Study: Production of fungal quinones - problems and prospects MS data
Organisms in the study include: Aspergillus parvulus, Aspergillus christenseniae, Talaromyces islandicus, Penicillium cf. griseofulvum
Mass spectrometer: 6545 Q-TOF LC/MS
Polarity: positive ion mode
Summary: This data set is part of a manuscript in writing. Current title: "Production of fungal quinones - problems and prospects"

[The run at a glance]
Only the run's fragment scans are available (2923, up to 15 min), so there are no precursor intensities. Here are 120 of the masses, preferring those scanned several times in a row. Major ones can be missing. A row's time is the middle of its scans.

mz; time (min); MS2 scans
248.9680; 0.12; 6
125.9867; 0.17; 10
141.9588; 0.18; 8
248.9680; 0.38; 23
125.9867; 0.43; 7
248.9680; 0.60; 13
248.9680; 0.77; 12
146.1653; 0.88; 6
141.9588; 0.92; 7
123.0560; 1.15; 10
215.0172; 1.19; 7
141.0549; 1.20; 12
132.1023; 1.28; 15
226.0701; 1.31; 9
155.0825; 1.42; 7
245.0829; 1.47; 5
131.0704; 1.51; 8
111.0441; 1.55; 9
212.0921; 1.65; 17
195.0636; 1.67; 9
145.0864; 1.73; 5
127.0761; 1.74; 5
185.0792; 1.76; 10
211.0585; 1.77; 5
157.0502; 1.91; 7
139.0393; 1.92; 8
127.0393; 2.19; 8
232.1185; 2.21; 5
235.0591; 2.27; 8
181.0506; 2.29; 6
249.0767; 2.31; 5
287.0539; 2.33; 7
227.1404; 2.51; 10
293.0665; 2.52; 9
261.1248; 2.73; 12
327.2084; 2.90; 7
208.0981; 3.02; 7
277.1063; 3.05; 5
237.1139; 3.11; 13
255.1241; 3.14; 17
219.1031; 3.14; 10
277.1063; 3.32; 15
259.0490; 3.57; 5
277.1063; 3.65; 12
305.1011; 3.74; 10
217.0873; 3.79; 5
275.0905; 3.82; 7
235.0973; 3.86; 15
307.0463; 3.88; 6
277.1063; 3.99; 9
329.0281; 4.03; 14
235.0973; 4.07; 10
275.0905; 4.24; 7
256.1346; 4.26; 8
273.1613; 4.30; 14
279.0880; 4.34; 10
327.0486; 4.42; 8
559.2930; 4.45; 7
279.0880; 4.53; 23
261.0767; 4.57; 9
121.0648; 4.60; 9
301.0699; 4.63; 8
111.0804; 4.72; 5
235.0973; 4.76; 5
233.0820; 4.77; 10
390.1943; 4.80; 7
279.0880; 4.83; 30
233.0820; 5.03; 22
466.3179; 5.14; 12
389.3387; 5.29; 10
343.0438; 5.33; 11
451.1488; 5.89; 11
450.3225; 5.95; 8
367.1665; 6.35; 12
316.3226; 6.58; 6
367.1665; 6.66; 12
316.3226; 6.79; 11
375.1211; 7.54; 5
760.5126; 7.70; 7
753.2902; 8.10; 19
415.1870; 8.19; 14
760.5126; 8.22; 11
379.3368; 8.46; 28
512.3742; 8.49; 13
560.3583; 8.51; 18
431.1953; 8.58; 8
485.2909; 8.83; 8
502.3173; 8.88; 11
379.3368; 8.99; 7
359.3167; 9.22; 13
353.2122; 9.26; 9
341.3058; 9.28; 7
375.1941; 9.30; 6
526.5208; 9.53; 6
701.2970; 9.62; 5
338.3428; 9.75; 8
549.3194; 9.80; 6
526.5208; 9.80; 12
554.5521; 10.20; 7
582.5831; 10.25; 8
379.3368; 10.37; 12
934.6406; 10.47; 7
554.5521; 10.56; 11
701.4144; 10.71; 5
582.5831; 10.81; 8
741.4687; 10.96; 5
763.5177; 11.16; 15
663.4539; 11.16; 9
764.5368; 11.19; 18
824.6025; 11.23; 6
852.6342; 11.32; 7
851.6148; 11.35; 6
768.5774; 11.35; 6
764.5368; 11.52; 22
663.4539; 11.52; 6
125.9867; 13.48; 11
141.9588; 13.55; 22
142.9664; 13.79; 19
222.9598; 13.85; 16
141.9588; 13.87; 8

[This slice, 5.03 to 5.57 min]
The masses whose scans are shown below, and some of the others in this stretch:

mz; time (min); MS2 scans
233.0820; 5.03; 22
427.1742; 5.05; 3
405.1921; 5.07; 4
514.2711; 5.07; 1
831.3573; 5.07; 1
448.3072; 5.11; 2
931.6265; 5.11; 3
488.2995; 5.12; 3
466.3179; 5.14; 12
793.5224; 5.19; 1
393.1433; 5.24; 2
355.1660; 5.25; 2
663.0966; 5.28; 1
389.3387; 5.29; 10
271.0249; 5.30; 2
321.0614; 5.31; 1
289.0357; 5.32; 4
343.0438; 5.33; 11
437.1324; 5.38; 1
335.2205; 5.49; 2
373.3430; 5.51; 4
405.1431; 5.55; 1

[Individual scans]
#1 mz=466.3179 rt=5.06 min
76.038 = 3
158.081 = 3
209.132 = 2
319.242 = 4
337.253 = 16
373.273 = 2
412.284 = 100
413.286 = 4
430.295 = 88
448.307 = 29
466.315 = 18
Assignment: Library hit: glycocholic acid; C26H43NO6; [M+H]+; CC(CCC(=O)NCC(=O)O)C1CCC2C3C(O)CC4CC(O)CCC4(C)C3CC(O)C12C. Belongs to Lipids and lipid-like molecules / Steroids and steroid derivatives.
Fragment ions: m/z 319.242 C24H31+ | m/z 337.253 C24H33O+ | m/z 412.284 C26H38NO3+ (3 H2O lost) | m/z 430.295 C26H40NO4+ (2 H2O lost) | m/z 448.307 C26H42NO5+ (H2O lost) | m/z 466.315 precursor

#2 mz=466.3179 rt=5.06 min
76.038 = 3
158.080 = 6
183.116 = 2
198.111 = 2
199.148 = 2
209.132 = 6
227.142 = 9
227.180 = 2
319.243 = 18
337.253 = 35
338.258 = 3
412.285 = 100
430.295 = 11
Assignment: Putatively glycocholic acid (C26H43NO6, [M+H]+): CC(CCC(=O)NCC(=O)O)C1CCC2C3C(O)CC4CC(O)CCC4(C)C3CC(O)C12C.
Fragment ions: m/z 158.080 C7H12NO3+ from *C(C)CCC(=O)NCC(=O)O | m/z 209.132 C16H17+ | m/z 227.142 C16H19O+ | m/z 319.243 C24H31+ | m/z 337.253 C24H33O+ | m/z 412.285 C26H38NO3+ (3 H2O lost) | m/z 430.295 C26H40NO4+ (2 H2O lost)

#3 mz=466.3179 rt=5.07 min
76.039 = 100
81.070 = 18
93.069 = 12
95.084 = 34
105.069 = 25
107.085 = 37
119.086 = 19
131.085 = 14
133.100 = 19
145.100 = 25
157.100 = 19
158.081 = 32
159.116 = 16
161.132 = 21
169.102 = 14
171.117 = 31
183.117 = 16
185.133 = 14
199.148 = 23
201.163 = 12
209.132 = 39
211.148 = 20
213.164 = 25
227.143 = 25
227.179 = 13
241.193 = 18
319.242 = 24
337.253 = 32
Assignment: glycocholic acid, C26H43NO6, [M+H]+, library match (level 2). SMILES CC(CCC(=O)NCC(=O)O)C1CCC2C3C(O)CC4CC(O)CCC4(C)C3CC(O)C12C Regioisomers cannot be ruled out by MS2. Belongs to Lipids and lipid-like molecules / Steroids and steroid derivatives.
Fragment ions: m/z 76.039 C2H6NO2+ | m/z 81.070 C6H9+ | m/z 93.069 C7H9+ | m/z 95.084 C7H11+ | m/z 105.069 C8H9+ | m/z 107.085 C8H11+ | m/z 119.086 C9H11+ | m/z 131.085 C10H11+ | m/z 133.100 C10H13+ | m/z 145.100 C11H13+ | m/z 157.100 C12H13+ | m/z 158.081 C7H12NO3+ from *C(C)CCC(=O)NCC(=O)O | m/z 159.116 C12H15+ | m/z 169.102 C13H13+ | m/z 183.117 C14H15+ | m/z 185.133 C14H17+ | m/z 199.148 C15H19+ | m/z 201.163 C15H21+ | m/z 209.132 C16H17+ | m/z 211.148 C16H19+ | m/z 213.164 C16H21+ | m/z 227.143 C16H19O+ | m/z 227.179 C17H23+ | m/z 319.242 C24H31+ | m/z 337.253 C24H33O+

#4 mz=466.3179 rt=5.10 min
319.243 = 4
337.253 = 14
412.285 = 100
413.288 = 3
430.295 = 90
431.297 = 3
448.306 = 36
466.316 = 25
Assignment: Neutral formula C26H43NO6 ([M+H]+); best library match glycocholic acid, SMILES OC(=O)CNC(=O)CCC(C)C1CCC2C3C(O)CC4CC(O)CCC4(C)C3CC(O)C12C. Regioisomers cannot be ruled out by MS2.
Fragment ions: m/z 319.243 C24H31+ | m/z 337.253 C24H33O+ | m/z 412.285 C26H38NO3+ (3 H2O lost) | m/z 430.295 C26H40NO4+ (2 H2O lost) | m/z 448.306 C26H42NO5+ (H2O lost) | m/z 466.316 precursor

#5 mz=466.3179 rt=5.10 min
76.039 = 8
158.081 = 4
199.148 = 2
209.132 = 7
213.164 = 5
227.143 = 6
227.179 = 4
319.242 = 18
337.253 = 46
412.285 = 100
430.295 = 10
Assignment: glycocholic acid, C26H43NO6, [M+H]+, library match (level 2). SMILES CC(CCC(=O)NCC(=O)O)C1CCC2C3C(O)CC4CC(O)CCC4(C)C3CC(O)C12C.
Fragment ions: m/z 76.039 C2H6NO2+ | m/z 158.081 C7H12NO3+ from *C(C)CCC(=O)NCC(=O)O | m/z 199.148 C15H19+ | m/z 209.132 C16H17+ | m/z 213.164 C16H21+ | m/z 227.143 C16H19O+ | m/z 227.179 C17H23+ | m/z 319.242 C24H31+ | m/z 337.253 C24H33O+ | m/z 412.285 C26H38NO3+ (3 H2O lost) | m/z 430.295 C26H40NO4+ (2 H2O lost)

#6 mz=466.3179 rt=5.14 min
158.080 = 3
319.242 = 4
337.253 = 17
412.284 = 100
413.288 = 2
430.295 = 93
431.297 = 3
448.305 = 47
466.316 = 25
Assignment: Level 2: glycocholic acid | C26H43NO6 | [M+H]+ | CC(CCC(=O)NCC(=O)O)C1CCC2C3C(O)CC4CC(O)CCC4(C)C3CC(O)C12C.
Fragment ions: m/z 319.242 C24H31+ | m/z 337.253 C24H33O+ | m/z 412.284 C26H38NO3+ (3 H2O lost) | m/z 430.295 C26H40NO4+ (2 H2O lost) | m/z 448.305 C26H42NO5+ (H2O lost) | m/z 466.316 precursor

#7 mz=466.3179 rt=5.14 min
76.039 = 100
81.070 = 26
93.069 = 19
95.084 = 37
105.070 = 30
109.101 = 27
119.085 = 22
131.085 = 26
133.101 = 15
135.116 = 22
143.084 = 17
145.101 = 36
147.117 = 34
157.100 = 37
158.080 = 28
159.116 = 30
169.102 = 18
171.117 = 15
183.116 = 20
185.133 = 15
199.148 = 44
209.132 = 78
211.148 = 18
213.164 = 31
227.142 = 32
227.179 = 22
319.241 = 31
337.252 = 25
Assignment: Neutral formula C26H43NO6 ([M+H]+); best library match glycocholic acid, SMILES CC(CCC(=O)NCC(=O)O)C1CCC2C3C(O)CC4CC(O)CCC4(C)C3CC(O)C12C. No standard was run, so an isomer is possible. (Lipids and lipid-like molecules > Steroids and steroid derivatives).
Fragment ions: m/z 76.039 C2H6NO2+ | m/z 81.070 C6H9+ | m/z 93.069 C7H9+ | m/z 95.084 C7H11+ | m/z 105.070 C8H9+ | m/z 109.101 C8H13+ | m/z 119.085 C9H11+ | m/z 131.085 C10H11+ | m/z 133.101 C10H13+ | m/z 135.116 C10H15+ | m/z 143.084 C11H11+ | m/z 145.101 C11H13+ | m/z 147.117 C11H15+ | m/z 157.100 C12H13+ | m/z 158.080 C7H12NO3+ from *C(C)CCC(=O)NCC(=O)O | m/z 159.116 C12H15+ | m/z 171.117 C13H15+ | m/z 183.116 C14H15+ | m/z 185.133 C14H17+ | m/z 199.148 C15H19+ | m/z 209.132 C16H17+ | m/z 211.148 C16H19+ | m/z 213.164 C16H21+ | m/z 227.142 C16H19O+ | m/z 227.179 C17H23+ | m/z 319.241 C24H31+

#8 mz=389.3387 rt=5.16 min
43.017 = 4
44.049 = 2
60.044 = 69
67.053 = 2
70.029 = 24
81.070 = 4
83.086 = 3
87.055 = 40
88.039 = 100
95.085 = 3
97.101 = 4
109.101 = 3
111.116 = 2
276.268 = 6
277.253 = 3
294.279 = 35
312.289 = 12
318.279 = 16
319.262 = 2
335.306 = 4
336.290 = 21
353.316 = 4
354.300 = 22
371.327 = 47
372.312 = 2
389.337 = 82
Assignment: Ion formula C21H45N2O4+; adduct and structure open.
Fragment ions: m/z 60.044 C2H6NO+ | m/z 70.029 C3H4NO+ | m/z 87.055 C3H7N2O+ | m/z 88.039 C3H6NO2+ | m/z 276.268 C19H34N+ | m/z 294.279 C19H36NO+ | m/z 312.289 C19H38NO2+ (C2H7NO2 lost) | m/z 318.279 C21H36NO+ | m/z 336.290 C21H38NO2+ (2 H2O + NH3 lost) | m/z 353.316 C21H41N2O2+ (2 H2O lost) | m/z 354.300 C21H40NO3+ (H2O + NH3 lost) | m/z 371.327 C21H43N2O3+ (H2O lost) | m/z 389.337 precursor

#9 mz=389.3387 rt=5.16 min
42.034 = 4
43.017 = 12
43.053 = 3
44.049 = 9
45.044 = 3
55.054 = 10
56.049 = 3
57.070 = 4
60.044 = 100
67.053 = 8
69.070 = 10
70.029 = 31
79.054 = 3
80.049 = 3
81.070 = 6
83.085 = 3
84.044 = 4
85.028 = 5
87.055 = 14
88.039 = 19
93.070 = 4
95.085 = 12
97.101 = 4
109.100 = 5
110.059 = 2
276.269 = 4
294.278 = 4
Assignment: C21H45N2O4+; most likely C21H44N2O4 as [M+H]+. No structure assigned.
Fragment ions: m/z 43.017 C2H3O+ | m/z 44.049 C2H6N+ | m/z 55.054 C4H7+ | m/z 57.070 C4H9+ | m/z 60.044 C2H6NO+ | m/z 67.053 C5H7+ | m/z 69.070 C5H9+ | m/z 70.029 C3H4NO+ | m/z 81.070 C6H9+ | m/z 85.028 C4H5O2+ | m/z 87.055 C3H7N2O+ | m/z 88.039 C3H6NO2+ | m/z 95.085 C7H11+ | m/z 109.100 C8H13+ | m/z 294.278 C19H36NO+

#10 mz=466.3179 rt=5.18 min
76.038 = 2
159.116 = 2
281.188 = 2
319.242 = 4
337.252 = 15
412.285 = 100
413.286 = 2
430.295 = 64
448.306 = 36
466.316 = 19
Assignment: Neutral formula C26H43NO6 ([M+H]+); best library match glycocholic acid, SMILES CC(CCC(=O)NCC(=O)O)C1CCC2C3C(O)CC4CC(O)CCC4(C)C3CC(O)C12C. Class: Lipids and lipid-like molecules > Steroids and steroid derivatives.
Fragment ions: m/z 319.242 C24H31+ | m/z 337.252 C24H33O+ | m/z 412.285 C26H38NO3+ (3 H2O lost) | m/z 430.295 C26H40NO4+ (2 H2O lost) | m/z 448.306 C26H42NO5+ (H2O lost) | m/z 466.316 precursor

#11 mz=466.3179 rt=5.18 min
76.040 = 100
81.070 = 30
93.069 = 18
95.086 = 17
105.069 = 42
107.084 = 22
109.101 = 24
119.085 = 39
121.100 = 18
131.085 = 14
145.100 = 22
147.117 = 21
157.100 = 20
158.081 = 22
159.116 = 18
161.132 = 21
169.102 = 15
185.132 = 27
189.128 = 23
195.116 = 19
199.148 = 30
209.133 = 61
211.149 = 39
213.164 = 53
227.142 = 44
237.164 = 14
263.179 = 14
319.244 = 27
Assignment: Level 3: C26H43NO6 | [M+H]+ | glycocholic acid or isomer | CC(CCC(=O)NCC(=O)O)C1CCC2C3C(O)CC4CC(O)CCC4(C)C3CC(O)C12C.
Fragment ions: m/z 76.040 C2H6NO2+ | m/z 81.070 C6H9+ | m/z 93.069 C7H9+ | m/z 95.086 C7H11+ | m/z 105.069 C8H9+ | m/z 107.084 C8H11+ | m/z 109.101 C8H13+ | m/z 119.085 C9H11+ | m/z 121.100 C9H13+ | m/z 131.085 C10H11+ | m/z 145.100 C11H13+ | m/z 147.117 C11H15+ | m/z 157.100 C12H13+ | m/z 158.081 C7H12NO3+ | m/z 159.116 C12H15+ | m/z 185.132 C14H17+ | m/z 195.116 C15H15+ | m/z 199.148 C15H19+ | m/z 209.133 C16H17+ | m/z 211.149 C16H19+ | m/z 213.164 C16H21+ | m/z 227.142 C16H19O+

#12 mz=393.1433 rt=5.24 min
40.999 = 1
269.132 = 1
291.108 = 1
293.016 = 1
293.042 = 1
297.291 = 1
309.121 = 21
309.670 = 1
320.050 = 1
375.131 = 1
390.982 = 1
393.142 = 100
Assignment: Best ion formula, uncertain: C20H22N2NaO5+. Class: Isoindoles and derivatives. A better scan would help confirm this.
Structure candidates for C20H22N2O5 [M+Na]+, most likely first: Speradine D, CC(=O)CC(=O)N1C(=O)C2C(Cc3cccc4c3C2(O)C(=O)N4C)C1(C)C: 29% | other: 71%
Fragment ions: m/z 293.042 C15H10NaO5+ (C5H12N2 lost) | m/z 320.050 C16H11NNaO5+ (C4H11N lost) | m/z 393.142 precursor

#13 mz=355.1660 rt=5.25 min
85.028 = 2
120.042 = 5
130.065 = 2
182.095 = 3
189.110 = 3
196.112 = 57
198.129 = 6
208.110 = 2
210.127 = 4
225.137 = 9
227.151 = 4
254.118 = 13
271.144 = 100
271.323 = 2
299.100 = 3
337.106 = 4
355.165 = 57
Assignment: C20H23N2O4+; most likely C20H22N2O4 as [M+H]+. No structure assigned.
Fragment ions: m/z 196.112 C14H14N+ (C6H9NO4 lost) | m/z 210.127 C15H16N+ (C5H7NO4 lost) | m/z 225.137 C15H17N2+ (C5H6O4 lost) | m/z 254.118 C16H16NO2+ (C4H7NO2 lost) | m/z 271.144 C16H19N2O2+ (C4H4O2 lost) | m/z 355.165 precursor

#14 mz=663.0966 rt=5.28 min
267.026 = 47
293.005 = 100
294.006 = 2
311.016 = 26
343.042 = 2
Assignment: Candidate ion formulas, none certain: C30H24NaO16+, score 0.34. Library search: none.

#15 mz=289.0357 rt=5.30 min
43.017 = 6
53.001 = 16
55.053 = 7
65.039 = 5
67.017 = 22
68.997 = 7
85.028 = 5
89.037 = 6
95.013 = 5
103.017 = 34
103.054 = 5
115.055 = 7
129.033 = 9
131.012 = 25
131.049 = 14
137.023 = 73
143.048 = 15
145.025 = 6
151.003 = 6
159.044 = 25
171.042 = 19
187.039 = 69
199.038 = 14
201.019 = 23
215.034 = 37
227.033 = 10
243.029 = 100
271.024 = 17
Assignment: Ion formula C14H9O7+; adduct and structure open.
Fragment ions: m/z 43.017 C2H3O+ | m/z 53.001 C3HO+ | m/z 67.017 C4H3O+ | m/z 68.997 C3HO2+ | m/z 89.037 C7H5+ (C7H4O7 lost) | m/z 95.013 C5H3O2+ (C9H6O5 lost) | m/z 129.033 C9H5O+ (C5H4O6 lost) | m/z 137.023 C7H5O3+ (C7H4O4 lost) | m/z 143.048 C10H7O+ (C4H2O6 lost) | m/z 159.044 C10H7O2+ (C4H2O5 lost) | m/z 171.042 C11H7O2+ (C3H2O5 lost) | m/z 187.039 C11H7O3+ (C3H2O4 lost) | m/z 199.038 C12H7O3+ (C2H2O4 lost) | m/z 215.034 C12H7O4+ (C2H2O3 lost) | m/z 227.033 C13H7O4+ (CH2O3 lost) | m/z 243.029 C13H7O5+ (CH2O2 lost)

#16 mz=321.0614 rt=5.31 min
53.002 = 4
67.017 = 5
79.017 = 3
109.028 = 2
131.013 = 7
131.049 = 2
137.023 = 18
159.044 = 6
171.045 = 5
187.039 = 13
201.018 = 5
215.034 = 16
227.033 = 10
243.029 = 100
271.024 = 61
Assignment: C15H13O8+; most likely C15H12O8 as [M+H]+. No structure assigned.
Fragment ions: m/z 67.017 C4H3O+ | m/z 137.023 C7H5O3+ (C8H8O5 lost) | m/z 159.044 C10H7O2+ (C5H6O6 lost) | m/z 187.039 C11H7O3+ (C4H6O5 lost) | m/z 215.034 C12H7O4+ (C3H6O4 lost) | m/z 227.033 C13H7O4+ (C2H6O4 lost) | m/z 243.029 C13H7O5+ (C2H6O3 lost)

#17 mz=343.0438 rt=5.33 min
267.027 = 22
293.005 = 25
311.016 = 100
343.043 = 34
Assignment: Elutes with scan 16, and together they fit one molecule, C15H12O8, as [M+H]+ there and [M+Na]+ here. So this ion is probably C15H12NaO8+.
Structure candidates for C15H12O8 [M+Na]+, most likely first: COC1OC(C)=Cc2oc3cc(O)c(O)c(C(=O)O)c3c(=O)c21: 10% | other: 90%
Fragment ions: m/z 311.016 C14H8NaO7+ (CH4O lost) | m/z 343.043 precursor

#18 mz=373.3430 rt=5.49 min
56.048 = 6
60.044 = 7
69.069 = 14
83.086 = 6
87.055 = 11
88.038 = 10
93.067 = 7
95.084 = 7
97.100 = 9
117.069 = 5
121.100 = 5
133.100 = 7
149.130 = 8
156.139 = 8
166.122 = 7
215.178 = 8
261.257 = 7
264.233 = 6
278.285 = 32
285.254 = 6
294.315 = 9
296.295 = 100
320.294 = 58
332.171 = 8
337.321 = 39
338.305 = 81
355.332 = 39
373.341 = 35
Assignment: C21H45N2O3+; most likely C21H44N2O3 as [M+H]+. No structure assigned.
Fragment ions: m/z 56.048 C3H6N+ | m/z 60.044 C2H6NO+ | m/z 69.069 C5H9+ | m/z 83.086 C6H11+ | m/z 87.055 C3H7N2O+ | m/z 88.038 C3H6NO2+ | m/z 117.069 C9H9+ | m/z 121.100 C9H13+ | m/z 133.100 C10H13+ | m/z 166.122 C10H16NO+ | m/z 261.257 C19H33+ | m/z 278.285 C19H36N+ | m/z 285.254 C16H33N2O2+ (C5H12O lost) | m/z 294.315 C20H40N+ (CH5NO3 lost) | m/z 296.295 C19H38NO+ (C2H7NO2 lost) | m/z 320.294 C21H38NO+ (2 H2O + NH3 lost) | m/z 337.321 C21H41N2O+ (2 H2O lost) | m/z 338.305 C21H40NO2+ (H2O + NH3 lost) | m/z 355.332 C21H43N2O2+ (H2O lost) | m/z 373.341 precursor

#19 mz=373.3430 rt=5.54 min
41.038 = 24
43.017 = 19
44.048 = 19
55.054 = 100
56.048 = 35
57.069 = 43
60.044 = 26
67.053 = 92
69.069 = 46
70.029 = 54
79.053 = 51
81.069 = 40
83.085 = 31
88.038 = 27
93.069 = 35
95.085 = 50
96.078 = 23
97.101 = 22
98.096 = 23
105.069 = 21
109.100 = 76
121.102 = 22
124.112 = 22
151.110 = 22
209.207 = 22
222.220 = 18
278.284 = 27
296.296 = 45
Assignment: C21H45N2O3+; most likely C21H44N2O3 as [M+H]+. No structure assigned.
Fragment ions: m/z 41.038 C3H5+ | m/z 43.017 C2H3O+ | m/z 44.048 C2H6N+ | m/z 55.054 C4H7+ | m/z 57.069 C4H9+ | m/z 60.044 C2H6NO+ | m/z 67.053 C5H7+ | m/z 69.069 C5H9+ | m/z 70.029 C3H4NO+ | m/z 79.053 C6H7+ | m/z 81.069 C6H9+ | m/z 83.085 C6H11+ | m/z 88.038 C3H6NO2+ | m/z 93.069 C7H9+ | m/z 95.085 C7H11+ | m/z 97.101 C7H13+ | m/z 98.096 C6H12N+ | m/z 105.069 C8H9+ | m/z 121.102 C9H13+ | m/z 124.112 C8H14N+ | m/z 151.110 C10H15O+ | m/z 278.284 C19H36N+

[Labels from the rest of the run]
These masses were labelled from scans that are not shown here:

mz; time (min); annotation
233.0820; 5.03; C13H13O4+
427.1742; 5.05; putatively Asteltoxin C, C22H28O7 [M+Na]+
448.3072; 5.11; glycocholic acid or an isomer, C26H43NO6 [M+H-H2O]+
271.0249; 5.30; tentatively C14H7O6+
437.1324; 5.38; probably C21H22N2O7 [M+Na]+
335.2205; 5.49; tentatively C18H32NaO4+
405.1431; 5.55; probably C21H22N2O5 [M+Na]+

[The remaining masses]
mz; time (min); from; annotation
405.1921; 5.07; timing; probably [M+H]+ of the molecule that gives 427.1742 (putatively Asteltoxin C)
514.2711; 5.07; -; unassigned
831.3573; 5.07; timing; probably [2M+Na]+ of the molecule that gives 427.1742 (putatively Asteltoxin C)
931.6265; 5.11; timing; probably [2M+H]+ of the molecule that gives 466.3179 (putatively glycocholic acid)
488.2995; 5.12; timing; probably [M+Na]+ of the molecule that gives 466.3179 (putatively glycocholic acid)
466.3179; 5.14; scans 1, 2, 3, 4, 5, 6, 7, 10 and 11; putatively glycocholic acid, C26H43NO6 [M+H]+
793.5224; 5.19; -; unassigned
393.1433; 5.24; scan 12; tentatively C20H22N2NaO5+
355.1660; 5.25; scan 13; probably C20H22N2O4 [M+H]+
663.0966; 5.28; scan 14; unassigned
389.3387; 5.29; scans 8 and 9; probably C21H44N2O4 [M+H]+
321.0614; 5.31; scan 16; probably C15H12O8 [M+H]+
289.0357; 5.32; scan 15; C14H9O7+
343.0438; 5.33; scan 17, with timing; probably [M+Na]+ of the molecule that gives 321.0614 (C15H12O8)
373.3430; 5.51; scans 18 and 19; probably C21H44N2O3 [M+H]+

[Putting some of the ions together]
- At 5.05 min, 3 masses probably come from one molecule, putatively Asteltoxin C (C22H28O7): 427.1742 [M+Na]+, 405.1921 [M+H]+ and 831.3573 [2M+Na]+.
- At 5.14 min, 3 masses probably come from one molecule, putatively glycocholic acid (C26H43NO6): 466.3179 [M+H]+, 488.2995 [M+Na]+ and 931.6265 [2M+H]+.
- At 5.31 min, 2 masses probably come from one molecule, C15H12O8: 321.0614 [M+H]+ and 343.0438 [M+Na]+.